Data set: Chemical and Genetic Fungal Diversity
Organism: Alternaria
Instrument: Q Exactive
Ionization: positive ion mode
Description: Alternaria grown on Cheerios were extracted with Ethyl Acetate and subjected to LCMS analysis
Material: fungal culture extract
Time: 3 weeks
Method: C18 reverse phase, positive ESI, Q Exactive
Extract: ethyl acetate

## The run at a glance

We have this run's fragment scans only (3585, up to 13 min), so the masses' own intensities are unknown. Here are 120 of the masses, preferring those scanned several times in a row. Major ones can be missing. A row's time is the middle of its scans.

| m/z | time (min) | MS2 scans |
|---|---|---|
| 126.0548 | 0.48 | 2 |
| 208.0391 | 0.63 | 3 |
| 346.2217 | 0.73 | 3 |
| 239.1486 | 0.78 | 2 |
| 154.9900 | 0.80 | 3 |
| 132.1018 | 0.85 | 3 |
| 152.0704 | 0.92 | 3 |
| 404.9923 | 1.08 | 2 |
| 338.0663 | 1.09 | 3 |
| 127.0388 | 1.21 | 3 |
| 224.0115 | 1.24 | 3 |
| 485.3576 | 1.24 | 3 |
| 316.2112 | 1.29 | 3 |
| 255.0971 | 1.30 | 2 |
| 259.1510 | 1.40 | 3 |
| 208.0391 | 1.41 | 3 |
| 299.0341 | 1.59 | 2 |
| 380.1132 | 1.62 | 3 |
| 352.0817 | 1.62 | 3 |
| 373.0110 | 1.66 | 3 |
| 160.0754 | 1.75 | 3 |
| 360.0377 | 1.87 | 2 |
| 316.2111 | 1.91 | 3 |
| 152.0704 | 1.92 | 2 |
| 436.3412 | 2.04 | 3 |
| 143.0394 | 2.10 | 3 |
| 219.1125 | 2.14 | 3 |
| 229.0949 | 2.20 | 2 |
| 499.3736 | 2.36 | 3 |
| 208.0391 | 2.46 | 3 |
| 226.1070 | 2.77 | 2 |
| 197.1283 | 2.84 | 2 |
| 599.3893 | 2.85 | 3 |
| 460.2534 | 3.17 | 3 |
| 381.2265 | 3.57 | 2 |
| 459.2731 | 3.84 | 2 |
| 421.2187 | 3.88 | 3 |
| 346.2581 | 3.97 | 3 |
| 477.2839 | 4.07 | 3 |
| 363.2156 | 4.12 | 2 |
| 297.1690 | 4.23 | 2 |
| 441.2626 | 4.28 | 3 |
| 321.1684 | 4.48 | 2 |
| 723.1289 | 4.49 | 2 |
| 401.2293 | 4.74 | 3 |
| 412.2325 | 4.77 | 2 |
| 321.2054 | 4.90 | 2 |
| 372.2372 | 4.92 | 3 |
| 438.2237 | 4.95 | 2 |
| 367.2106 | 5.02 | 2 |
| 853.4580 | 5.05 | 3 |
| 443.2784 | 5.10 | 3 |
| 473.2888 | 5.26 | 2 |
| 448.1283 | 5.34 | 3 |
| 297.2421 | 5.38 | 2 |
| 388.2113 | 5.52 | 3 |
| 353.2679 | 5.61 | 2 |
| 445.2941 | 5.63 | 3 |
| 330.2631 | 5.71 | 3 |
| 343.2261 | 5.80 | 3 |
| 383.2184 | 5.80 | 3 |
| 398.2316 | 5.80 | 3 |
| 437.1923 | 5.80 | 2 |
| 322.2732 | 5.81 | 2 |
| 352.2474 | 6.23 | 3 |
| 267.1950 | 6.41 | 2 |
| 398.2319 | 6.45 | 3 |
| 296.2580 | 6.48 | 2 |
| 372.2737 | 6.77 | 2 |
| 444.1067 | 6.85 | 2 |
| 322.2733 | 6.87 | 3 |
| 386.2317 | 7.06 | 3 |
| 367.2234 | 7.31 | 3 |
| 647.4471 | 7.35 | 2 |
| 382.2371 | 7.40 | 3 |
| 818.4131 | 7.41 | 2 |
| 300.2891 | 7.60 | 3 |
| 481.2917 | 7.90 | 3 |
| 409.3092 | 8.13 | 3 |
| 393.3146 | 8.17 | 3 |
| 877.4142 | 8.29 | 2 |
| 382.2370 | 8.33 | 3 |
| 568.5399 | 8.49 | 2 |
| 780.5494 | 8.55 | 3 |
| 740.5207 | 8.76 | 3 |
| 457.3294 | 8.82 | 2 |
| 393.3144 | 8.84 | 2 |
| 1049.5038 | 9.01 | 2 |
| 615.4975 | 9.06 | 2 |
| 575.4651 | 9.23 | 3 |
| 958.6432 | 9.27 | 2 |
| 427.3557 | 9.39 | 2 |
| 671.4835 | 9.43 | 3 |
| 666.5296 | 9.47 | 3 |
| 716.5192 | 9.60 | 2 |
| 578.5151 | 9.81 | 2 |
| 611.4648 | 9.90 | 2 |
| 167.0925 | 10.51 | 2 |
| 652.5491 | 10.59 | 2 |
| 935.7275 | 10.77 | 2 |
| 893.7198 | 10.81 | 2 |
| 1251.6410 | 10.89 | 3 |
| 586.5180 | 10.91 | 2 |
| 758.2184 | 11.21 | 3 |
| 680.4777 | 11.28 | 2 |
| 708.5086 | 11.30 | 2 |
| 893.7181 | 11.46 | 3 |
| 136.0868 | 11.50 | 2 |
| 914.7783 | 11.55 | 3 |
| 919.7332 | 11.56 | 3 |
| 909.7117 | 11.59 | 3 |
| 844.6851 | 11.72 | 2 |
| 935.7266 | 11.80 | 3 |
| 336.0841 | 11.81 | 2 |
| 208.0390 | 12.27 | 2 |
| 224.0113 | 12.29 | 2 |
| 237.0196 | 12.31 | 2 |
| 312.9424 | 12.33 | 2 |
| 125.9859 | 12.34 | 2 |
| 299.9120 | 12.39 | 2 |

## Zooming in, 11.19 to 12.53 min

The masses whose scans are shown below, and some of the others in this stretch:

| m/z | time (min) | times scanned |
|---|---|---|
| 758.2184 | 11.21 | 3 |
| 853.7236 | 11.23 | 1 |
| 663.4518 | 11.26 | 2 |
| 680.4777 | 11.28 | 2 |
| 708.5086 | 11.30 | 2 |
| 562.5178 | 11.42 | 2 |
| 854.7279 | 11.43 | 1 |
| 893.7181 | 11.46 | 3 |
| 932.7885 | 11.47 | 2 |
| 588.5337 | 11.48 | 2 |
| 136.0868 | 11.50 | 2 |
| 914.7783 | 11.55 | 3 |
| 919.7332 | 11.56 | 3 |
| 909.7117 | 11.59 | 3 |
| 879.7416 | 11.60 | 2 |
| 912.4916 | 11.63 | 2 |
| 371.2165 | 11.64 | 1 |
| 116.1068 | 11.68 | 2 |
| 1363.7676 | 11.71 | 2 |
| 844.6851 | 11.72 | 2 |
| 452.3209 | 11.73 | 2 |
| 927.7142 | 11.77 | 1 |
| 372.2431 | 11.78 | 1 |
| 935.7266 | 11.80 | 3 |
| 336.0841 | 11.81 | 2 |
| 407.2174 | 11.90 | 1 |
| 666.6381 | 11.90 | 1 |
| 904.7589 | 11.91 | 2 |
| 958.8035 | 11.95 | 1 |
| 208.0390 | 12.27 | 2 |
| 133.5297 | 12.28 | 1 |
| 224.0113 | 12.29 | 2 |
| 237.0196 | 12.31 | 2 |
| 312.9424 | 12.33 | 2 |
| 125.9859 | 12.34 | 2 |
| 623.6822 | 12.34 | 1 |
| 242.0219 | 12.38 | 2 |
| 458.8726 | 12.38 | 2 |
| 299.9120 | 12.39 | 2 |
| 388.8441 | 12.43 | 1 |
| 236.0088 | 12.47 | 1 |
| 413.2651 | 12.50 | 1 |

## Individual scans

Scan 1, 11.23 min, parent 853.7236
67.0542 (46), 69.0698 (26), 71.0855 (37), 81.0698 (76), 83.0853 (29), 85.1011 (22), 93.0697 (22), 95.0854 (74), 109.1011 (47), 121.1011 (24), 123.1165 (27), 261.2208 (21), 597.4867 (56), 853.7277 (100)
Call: Best ion formula, uncertain: C53H98NaO6+. This scan alone may not settle the call. (p = 0.86).
Fragment ions: 67.0542 C5H7+; 69.0698 C5H9+; 71.0855 C5H11+; 81.0698 C6H9+; 83.0853 C6H11+; 85.1011 C6H13+; 93.0697 C7H9+; 95.0854 C7H11+; 109.1011 C8H13+; 123.1165 C9H15+; 261.2208 C18H29O+; 853.7277 precursor

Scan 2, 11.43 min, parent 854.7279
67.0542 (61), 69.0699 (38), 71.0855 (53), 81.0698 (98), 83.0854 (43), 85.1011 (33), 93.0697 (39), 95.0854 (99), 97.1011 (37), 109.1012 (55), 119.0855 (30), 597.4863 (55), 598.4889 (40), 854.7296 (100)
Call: Best ion formula, uncertain: C53H98NaO6+.

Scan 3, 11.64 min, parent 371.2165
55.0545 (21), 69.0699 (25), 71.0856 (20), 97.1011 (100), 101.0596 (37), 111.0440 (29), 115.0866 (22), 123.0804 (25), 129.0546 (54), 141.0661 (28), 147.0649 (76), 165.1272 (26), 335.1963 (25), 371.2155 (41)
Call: Neutral losses: 2 H2O to 335.1963. Fragments with one fitting formula: 165.1272 C11H17O+, 147.0649 C6H11O4+, 141.0661 C6H9N2O2+, 129.0546 C6H9O3+, 123.0804 C8H11O+, 115.0866 C5H11N2O+, 111.0440 C6H7O2+, 101.0596 C5H9O2+, 97.1011 C7H13+, 71.0856 C5H11+, 69.0699 C5H9+, 55.0545 C4H7+. Tentative formulas, best first: C18H31N2O6+, score 0.44.

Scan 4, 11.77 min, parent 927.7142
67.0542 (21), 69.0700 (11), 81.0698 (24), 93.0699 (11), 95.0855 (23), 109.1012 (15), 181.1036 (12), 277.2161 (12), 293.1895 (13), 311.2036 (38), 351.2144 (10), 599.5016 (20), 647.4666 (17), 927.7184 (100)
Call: Fragments with one fitting formula: 109.1012 C8H13+, 95.0855 C7H11+, 93.0699 C7H9+, 81.0698 C6H9+, 69.0700 C5H9+, 67.0542 C5H7+.

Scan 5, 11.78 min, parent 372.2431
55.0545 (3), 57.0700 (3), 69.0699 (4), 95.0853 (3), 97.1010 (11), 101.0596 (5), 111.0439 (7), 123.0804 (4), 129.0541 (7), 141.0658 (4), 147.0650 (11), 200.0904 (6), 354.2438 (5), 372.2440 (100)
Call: Fragments with one fitting formula: 147.0650 C6H11O4+, 141.0658 C6H9N2O2+, 129.0541 C6H9O3+, 123.0804 C8H11O+, 111.0439 C6H7O2+, 101.0596 C5H9O2+, 97.1010 C7H13+, 95.0853 C7H11+, 69.0699 C5H9+, 57.0700 C4H9+, 55.0545 C4H7+.

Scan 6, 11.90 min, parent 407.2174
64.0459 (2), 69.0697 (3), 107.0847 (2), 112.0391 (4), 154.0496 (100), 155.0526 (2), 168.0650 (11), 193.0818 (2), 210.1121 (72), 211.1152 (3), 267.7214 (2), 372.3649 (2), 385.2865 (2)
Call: Best ion formula, uncertain: C24H32NaO4+. Another ion of the same compound would help confirm this. Some main peaks are unassigned, so the spectrum may be mixed.

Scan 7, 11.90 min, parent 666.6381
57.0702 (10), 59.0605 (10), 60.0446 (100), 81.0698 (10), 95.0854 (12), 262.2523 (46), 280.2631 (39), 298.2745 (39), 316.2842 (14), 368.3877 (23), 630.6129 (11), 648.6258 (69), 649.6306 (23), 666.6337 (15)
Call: Ion C42H84NO4+, likely [M+H]+ of C42H83NO4; structure open. (p = 0.97).
Fragment ions: 57.0702 C4H9+; 60.0446 C2H6NO+; 81.0698 C6H9+; 95.0854 C7H11+; 262.2523 C18H32N+; 280.2631 C18H34NO+; 298.2745 C18H36NO2+; 316.2842 C18H38NO3+; 368.3877 C24H50NO+; 648.6258 C42H82NO3+ loss of H2O; 666.6337 precursor

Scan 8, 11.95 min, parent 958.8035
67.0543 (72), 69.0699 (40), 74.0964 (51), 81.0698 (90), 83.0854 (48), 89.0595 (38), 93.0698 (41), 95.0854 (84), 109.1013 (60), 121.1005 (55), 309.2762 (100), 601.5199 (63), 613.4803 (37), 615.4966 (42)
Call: Best ion formula, uncertain: C57H109NNaO8+. Another ion of the same compound would help confirm this. (p = 0.70).
Fragment ions: 67.0543 C5H7+; 69.0699 C5H9+; 74.0964 C4H12N+; 81.0698 C6H9+; 83.0854 C6H11+; 93.0698 C7H9+; 95.0854 C7H11+; 109.1013 C8H13+; 309.2762 C18H38NaO2+; 601.5199 C39H69O4+; 613.4803 C37H66NaO5+; 615.4966 C37H68NaO5+

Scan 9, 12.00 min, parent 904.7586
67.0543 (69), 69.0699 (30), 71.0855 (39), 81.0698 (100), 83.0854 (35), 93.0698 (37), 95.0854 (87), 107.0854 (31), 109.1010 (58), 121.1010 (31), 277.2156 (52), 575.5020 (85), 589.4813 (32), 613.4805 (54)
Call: The ion is C55H102NO8+. (p = 0.96).
Fragment ions: 67.0543 C5H7+; 69.0699 C5H9+; 71.0855 C5H11+; 81.0698 C6H9+; 83.0854 C6H11+; 93.0698 C7H9+; 95.0854 C7H11+; 107.0854 C8H11+; 109.1010 C8H13+; 277.2156 C18H29O2+; 575.5020 C37H67O4+; 589.4813 C37H65O5+

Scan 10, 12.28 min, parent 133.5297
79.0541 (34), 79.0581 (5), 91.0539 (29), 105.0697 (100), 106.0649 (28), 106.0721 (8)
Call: Not annotated.

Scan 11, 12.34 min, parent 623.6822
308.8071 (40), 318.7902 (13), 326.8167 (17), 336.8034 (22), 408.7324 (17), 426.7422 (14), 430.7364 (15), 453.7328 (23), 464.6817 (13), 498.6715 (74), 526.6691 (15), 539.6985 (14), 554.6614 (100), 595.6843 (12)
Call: Likely inorganic or metal-containing ion. (p = 0.80)

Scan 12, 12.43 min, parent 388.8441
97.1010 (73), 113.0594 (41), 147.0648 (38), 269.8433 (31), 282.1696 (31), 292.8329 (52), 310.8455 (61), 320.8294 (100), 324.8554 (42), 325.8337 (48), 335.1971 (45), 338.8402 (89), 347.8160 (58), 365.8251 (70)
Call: Likely inorganic or metal-containing ion. This scan alone may not settle the call. (p = 0.78)

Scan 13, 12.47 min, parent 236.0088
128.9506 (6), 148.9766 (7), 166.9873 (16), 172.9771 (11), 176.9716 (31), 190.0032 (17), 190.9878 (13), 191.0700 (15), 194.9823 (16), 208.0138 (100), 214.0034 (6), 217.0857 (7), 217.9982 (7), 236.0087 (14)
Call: Neutral losses: CO to 208.0138, CH3NO to 190.9878, CH2O2 to 190.0032.

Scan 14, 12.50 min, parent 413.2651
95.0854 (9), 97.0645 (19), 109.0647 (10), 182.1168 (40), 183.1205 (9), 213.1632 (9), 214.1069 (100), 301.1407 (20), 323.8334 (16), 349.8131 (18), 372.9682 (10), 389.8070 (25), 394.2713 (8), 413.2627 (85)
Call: Fragments with one fitting formula: 109.0647 C7H9O+, 97.0645 C6H9O+, 95.0854 C7H11+.

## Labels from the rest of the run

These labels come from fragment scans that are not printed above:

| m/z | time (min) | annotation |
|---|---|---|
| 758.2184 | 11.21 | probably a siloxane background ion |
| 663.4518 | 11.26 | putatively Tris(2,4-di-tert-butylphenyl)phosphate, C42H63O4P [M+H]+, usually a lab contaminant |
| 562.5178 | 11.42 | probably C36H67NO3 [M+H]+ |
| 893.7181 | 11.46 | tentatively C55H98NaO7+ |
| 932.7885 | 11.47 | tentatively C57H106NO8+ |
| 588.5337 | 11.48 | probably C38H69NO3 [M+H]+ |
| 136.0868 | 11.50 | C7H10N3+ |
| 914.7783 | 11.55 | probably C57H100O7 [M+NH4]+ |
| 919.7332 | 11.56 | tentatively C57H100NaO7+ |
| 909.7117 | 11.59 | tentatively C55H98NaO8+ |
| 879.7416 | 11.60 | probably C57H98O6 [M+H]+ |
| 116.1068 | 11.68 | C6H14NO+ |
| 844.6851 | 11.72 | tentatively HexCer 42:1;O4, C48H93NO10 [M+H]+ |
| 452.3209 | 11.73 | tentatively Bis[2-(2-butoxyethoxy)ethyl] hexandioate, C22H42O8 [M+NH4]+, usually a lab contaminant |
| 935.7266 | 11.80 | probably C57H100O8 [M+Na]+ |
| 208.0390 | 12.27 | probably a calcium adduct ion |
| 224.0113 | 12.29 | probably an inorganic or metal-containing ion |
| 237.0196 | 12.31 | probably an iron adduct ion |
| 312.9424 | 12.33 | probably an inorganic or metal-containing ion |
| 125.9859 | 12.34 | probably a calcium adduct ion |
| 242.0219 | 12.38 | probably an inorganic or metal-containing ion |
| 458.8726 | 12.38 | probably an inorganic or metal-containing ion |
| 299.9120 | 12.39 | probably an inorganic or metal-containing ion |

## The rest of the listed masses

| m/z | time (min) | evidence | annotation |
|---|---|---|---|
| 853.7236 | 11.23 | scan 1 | tentatively C53H98NaO6+ |
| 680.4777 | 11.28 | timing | probably [M+NH4]+ of the molecule that gives 663.4518 (putatively Tris(2,4-di-tert-butylphenyl)phosphate), usually a lab contaminant |
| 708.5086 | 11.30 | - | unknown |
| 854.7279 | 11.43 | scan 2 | perhaps an isotope peak of C53H98NaO6+ |
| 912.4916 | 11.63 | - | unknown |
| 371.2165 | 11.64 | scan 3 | unknown |
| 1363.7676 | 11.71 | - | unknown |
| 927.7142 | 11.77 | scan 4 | unknown |
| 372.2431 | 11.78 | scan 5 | unknown |
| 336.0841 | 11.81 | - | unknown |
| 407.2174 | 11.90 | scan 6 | tentatively C24H32NaO4+ (the spectrum may be mixed) |
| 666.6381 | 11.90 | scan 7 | probably C42H83NO4 [M+H]+ |
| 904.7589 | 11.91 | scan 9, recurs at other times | C55H102NO8+ (perhaps background, or a peak's tail) |
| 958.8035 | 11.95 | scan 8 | tentatively C57H109NNaO8+ |
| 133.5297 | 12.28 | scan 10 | unknown |
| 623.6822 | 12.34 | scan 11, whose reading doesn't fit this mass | unknown |
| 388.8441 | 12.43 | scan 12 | probably an inorganic or metal-containing ion |
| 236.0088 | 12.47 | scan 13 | unknown |
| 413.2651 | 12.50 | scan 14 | unknown |

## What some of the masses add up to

- At 11.26 min, 2 masses probably come from one molecule, putatively Tris(2,4-di-tert-butylphenyl)phosphate (C42H63O4P), usually a lab contaminant: 663.4518 [M+H]+ and 680.4777 [M+NH4]+.